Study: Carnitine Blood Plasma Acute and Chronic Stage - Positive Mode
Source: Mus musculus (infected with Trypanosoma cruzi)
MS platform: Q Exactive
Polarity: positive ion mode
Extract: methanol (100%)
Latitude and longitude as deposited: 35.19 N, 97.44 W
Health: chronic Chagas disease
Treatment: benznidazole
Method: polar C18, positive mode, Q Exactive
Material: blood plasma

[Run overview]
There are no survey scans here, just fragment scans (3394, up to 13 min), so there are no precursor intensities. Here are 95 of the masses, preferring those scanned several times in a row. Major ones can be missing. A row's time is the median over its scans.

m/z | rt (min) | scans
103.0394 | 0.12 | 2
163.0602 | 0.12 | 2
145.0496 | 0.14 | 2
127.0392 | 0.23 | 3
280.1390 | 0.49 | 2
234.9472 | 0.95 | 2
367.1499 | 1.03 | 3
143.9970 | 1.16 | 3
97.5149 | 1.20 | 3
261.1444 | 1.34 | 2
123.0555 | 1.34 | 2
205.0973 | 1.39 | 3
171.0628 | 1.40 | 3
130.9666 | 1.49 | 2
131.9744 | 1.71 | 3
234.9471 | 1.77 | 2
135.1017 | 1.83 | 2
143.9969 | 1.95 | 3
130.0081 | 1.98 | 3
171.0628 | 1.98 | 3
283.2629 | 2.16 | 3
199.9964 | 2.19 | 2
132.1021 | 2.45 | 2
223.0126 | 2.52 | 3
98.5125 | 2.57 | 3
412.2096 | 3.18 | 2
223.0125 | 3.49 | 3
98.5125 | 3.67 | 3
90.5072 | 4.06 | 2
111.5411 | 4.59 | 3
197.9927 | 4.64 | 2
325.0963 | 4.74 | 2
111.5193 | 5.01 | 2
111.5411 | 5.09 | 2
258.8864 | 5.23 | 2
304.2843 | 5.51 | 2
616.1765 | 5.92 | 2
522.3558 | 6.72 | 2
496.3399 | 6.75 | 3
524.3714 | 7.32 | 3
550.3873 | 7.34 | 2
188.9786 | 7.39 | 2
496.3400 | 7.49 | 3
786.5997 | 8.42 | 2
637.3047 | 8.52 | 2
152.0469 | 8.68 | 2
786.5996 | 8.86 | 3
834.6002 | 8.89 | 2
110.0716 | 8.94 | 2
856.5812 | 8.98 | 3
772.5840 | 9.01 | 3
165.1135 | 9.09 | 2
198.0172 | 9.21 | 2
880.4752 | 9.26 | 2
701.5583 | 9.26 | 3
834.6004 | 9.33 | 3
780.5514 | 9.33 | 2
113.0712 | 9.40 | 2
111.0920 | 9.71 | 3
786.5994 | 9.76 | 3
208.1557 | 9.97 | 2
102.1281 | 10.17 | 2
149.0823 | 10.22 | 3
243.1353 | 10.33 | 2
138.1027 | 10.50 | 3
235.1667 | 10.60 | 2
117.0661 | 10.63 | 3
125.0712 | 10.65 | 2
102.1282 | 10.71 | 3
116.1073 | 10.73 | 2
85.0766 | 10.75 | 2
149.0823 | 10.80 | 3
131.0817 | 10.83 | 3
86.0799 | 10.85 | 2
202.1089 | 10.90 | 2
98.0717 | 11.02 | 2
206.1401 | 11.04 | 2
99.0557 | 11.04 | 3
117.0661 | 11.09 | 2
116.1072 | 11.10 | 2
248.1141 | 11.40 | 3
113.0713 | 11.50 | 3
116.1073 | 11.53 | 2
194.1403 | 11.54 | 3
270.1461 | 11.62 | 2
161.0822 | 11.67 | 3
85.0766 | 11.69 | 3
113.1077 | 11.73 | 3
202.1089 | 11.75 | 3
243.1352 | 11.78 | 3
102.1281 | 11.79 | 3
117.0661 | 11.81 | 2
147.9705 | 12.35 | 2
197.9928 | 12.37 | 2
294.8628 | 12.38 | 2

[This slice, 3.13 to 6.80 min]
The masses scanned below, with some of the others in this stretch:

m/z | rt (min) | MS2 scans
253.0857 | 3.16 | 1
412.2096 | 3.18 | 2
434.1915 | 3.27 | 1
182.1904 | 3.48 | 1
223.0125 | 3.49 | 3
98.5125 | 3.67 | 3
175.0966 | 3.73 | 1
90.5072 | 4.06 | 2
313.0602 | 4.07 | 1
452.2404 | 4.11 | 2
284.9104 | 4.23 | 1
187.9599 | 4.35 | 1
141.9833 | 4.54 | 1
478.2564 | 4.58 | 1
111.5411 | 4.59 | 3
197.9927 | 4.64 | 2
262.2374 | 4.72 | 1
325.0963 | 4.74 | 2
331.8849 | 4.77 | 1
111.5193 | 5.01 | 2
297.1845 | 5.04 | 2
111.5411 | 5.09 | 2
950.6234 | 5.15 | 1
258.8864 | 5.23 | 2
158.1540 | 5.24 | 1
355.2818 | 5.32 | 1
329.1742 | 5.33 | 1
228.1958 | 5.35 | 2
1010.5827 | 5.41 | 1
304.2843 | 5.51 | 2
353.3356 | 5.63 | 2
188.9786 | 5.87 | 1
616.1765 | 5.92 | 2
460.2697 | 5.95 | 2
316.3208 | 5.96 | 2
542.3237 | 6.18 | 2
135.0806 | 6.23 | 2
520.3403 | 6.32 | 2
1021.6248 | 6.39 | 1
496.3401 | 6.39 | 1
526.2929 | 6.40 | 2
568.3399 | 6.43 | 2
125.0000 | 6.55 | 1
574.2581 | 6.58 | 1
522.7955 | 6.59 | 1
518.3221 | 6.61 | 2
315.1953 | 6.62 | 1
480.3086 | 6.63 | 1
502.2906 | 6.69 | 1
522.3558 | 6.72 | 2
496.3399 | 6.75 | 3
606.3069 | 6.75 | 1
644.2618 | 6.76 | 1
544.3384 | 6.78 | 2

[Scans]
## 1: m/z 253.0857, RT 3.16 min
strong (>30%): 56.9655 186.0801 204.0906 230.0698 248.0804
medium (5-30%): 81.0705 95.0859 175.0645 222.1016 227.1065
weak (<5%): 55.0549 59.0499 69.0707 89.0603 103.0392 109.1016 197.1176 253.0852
Probably not a sample metabolite as such: calcium adduct ion, CaC10H17N2O3+.

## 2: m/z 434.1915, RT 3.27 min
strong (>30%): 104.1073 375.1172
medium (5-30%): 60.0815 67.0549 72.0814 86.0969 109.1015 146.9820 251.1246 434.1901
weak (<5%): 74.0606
Tentatively the lipid LPC 9:1;O (C17H34NO8P, [M+Na]+).

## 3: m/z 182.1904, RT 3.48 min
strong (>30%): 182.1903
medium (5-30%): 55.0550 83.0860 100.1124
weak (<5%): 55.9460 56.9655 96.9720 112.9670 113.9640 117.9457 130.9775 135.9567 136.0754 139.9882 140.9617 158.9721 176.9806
Tentative composition C12H24N+. This spectrum alone may not be enough to confirm it.

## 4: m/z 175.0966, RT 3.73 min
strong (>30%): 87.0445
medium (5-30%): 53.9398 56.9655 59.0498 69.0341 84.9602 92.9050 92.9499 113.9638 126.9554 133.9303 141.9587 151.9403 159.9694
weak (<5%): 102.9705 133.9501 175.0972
Assigned product ions: 87.0445 C4H7O2+, 69.0341 C4H5O+, 59.0498 C3H7O+. C8H15O4+; most likely C8H14O4 as [M+H]+. No structure assigned. Much of the strong signal is not assigned to this ion.

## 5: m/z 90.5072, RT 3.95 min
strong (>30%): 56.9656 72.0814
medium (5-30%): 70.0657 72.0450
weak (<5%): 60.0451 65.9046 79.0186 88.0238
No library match. Formula: undetermined.

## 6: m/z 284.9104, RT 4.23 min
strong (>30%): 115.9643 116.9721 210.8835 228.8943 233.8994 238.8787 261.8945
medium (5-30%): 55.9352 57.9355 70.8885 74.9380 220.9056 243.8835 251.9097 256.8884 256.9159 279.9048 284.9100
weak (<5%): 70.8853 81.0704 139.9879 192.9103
Likely inorganic or metal-containing ion.

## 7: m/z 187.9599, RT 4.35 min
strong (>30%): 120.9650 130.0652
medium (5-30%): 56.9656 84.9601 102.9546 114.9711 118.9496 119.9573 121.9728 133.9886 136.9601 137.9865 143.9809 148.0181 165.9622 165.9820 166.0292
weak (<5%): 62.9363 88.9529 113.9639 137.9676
Likely inorganic or metal-containing ion.

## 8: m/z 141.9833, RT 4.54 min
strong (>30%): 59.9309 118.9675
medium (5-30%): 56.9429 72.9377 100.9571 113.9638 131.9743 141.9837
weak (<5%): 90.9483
Likely inorganic or metal-containing ion.

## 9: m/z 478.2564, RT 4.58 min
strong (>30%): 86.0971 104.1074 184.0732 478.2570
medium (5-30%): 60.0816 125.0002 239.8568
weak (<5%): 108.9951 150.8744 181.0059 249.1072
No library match. Formula: undetermined. Low-mass fragments fit 104.1074 C5H14NO+, 86.0971 C5H12N+, 60.0816 C3H10N+. Often a marker: 104.1074 (choline); isomers are possible.

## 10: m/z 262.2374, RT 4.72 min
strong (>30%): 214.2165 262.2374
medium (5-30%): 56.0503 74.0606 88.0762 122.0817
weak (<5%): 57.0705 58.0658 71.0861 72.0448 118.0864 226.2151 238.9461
[M+H]+ of C14H31NO3; a weak lead is N,N-bis(2-hydroxyethyl)decan-1-amine oxide, CCCCCCCCCC[N+]([O-])(CCO)CCO or something close to it.

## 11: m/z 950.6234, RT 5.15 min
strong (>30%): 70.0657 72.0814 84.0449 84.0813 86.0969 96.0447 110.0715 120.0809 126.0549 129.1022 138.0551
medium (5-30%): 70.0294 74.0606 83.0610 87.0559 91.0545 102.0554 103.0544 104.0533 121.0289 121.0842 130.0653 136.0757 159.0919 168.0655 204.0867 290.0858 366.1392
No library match. Formula: undetermined. Low-mass fragments fit 120.0809 C8H10N+, 86.0969 C5H12N+, 84.0813 C5H10N+, 84.0449 C4H6NO+, 70.0657 C4H8N+. Often a marker: 120.0809 (phenylalanine immonium), 86.0969 (leucine or isoleucine immonium), 84.0813 (lysine or pipecolate immonium); isomers are possible.

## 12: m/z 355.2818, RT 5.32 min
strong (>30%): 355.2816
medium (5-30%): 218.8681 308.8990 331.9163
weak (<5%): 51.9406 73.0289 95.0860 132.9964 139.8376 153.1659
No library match. Formula: undetermined. Low-mass fragments fit 95.0860 C7H11+, 73.0289 C3H5O2+.

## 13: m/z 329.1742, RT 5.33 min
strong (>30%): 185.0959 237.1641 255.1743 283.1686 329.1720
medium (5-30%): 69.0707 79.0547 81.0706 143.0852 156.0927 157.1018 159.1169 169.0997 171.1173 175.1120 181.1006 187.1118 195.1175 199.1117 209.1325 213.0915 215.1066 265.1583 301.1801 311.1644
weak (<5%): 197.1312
Composition C20H25O4+; not identified further.

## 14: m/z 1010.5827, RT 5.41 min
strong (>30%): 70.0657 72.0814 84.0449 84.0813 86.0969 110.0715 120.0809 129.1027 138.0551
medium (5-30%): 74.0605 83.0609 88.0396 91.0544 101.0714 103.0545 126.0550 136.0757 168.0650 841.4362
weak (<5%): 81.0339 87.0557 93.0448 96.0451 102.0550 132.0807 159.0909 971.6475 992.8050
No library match. Formula: undetermined. Low-mass fragments fit 120.0809 C8H10N+, 86.0969 C5H12N+, 84.0813 C5H10N+, 84.0449 C4H6NO+, 70.0657 C4H8N+. Often a marker: 120.0809 (phenylalanine immonium), 86.0969 (leucine or isoleucine immonium), 84.0813 (lysine or pipecolate immonium); isomers are possible.

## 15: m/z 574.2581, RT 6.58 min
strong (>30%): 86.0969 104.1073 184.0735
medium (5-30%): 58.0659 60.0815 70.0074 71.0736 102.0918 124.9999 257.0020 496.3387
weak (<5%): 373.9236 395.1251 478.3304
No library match. Formula: undetermined. Low-mass fragments fit 104.1073 C5H14NO+, 102.0918 C5H12NO+, 86.0969 C5H12N+, 60.0815 C3H10N+, 58.0659 C3H8N+. Often a marker: 104.1073 (choline); isomers are possible.

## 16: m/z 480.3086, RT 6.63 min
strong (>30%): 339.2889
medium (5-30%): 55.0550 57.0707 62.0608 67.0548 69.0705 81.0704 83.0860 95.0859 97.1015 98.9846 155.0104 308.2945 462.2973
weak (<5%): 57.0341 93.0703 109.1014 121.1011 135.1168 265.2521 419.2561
LPE 18:1, C23H46NO7P, [M+H]+; lysophosphatidylethanolamine by its class-specific fragments.

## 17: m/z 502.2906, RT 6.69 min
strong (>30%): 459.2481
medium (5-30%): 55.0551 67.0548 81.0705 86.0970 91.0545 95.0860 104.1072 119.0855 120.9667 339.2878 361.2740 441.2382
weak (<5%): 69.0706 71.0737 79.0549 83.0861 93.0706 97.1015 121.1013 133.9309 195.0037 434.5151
Elutes with scan 16, and the two masses fit one molecule, C23H46NO7P, as [M+H]+ there and [M+Na]+ here. So this ion is probably C23H46NNaO7P+.

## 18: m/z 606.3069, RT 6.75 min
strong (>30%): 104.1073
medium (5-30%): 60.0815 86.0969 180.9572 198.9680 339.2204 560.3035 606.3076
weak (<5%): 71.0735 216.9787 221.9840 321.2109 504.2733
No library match. Candidate ion formulas, none certain: C30H49NNaO8S+ 0.50. If right, neutral C30H49NO8S, [M+Na]+. If C30H49NNaO8S+: assigned ions: 560.3035 C29H47NNaO6S+, 339.2204 C16H35O5S+, 198.9680 C5H4NaO5S+, 104.1073 C5H14NO+, 86.0969 C5H12N+, 60.0815 C3H10N+.

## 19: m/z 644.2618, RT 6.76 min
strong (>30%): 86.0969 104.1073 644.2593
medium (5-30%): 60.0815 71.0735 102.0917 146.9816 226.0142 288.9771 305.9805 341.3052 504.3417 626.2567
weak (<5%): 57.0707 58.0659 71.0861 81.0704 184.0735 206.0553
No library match. Formula: undetermined. Low-mass fragments fit 104.1073 C5H14NO+, 102.0917 C5H12NO+, 86.0969 C5H12N+, 60.0815 C3H10N+. Often a marker: 104.1073 (choline); isomers are possible.

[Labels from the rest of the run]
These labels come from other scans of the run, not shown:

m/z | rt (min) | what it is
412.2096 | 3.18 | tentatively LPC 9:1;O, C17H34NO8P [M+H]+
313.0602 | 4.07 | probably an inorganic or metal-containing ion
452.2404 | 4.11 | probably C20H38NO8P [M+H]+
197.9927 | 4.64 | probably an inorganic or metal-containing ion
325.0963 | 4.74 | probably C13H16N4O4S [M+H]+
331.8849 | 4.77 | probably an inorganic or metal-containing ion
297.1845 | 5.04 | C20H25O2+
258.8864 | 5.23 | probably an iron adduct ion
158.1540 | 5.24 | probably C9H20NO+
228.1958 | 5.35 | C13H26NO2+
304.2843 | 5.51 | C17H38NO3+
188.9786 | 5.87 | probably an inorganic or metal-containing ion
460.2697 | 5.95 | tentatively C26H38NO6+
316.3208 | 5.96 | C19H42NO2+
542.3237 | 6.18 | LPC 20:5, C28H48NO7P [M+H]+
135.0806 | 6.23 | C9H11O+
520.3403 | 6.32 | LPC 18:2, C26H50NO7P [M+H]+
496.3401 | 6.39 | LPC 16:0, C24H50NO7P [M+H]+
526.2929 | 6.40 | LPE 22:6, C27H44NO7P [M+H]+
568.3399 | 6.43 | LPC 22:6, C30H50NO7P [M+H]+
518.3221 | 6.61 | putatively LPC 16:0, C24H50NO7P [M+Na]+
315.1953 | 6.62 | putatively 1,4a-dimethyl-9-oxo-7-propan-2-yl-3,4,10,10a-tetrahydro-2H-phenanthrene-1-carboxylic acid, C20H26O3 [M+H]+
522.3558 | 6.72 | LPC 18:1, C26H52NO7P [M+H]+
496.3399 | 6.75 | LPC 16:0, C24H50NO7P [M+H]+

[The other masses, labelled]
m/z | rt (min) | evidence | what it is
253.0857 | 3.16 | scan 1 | probably a calcium adduct ion
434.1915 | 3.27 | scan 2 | tentatively LPC 9:1;O, C17H34NO8P [M+Na]+
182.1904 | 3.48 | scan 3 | tentatively C12H24N+
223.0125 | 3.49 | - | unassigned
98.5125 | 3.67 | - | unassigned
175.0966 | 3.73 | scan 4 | probably C8H14O4 [M+H]+ (the spectrum may be mixed)
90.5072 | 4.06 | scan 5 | unassigned
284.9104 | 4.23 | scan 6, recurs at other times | probably an inorganic or metal-containing ion (perhaps background, or a peak's tail)
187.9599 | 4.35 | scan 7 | probably an inorganic or metal-containing ion
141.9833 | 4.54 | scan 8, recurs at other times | probably an inorganic or metal-containing ion (perhaps background, or a peak's tail)
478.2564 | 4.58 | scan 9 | unassigned
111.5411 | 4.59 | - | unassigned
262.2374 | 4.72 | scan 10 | tentatively N,N-bis(2-hydroxyethyl)decan-1-amine oxide or an isomer, C14H31NO3 [M+H]+, usually a lab contaminant
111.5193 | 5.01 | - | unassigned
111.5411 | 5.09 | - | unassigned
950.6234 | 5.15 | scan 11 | unassigned
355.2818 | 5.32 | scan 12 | unassigned
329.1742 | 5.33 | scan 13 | C20H25O4+
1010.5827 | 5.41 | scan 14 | unassigned
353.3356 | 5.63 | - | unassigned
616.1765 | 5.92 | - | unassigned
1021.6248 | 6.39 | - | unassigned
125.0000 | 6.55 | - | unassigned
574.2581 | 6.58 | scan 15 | unassigned
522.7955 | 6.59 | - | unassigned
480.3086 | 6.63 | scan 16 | LPE 18:1, C23H46NO7P [M+H]+
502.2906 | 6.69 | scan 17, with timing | probably [M+Na]+ of the molecule that gives 480.3086 (LPE 18:1)
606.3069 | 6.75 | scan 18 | unassigned
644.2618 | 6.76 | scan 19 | unassigned
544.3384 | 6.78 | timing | probably [M+Na]+ of the molecule that gives 522.3558 (LPC 18:1)

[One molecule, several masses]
- At 6.63 min, 2 masses probably come from one molecule, LPE 18:1 (C23H46NO7P): 480.3086 [M+H]+ and 502.2906 [M+Na]+.
- At 6.72 min, 2 masses probably come from one molecule, LPC 18:1 (C26H52NO7P): 522.3558 [M+H]+ and 544.3384 [M+Na]+.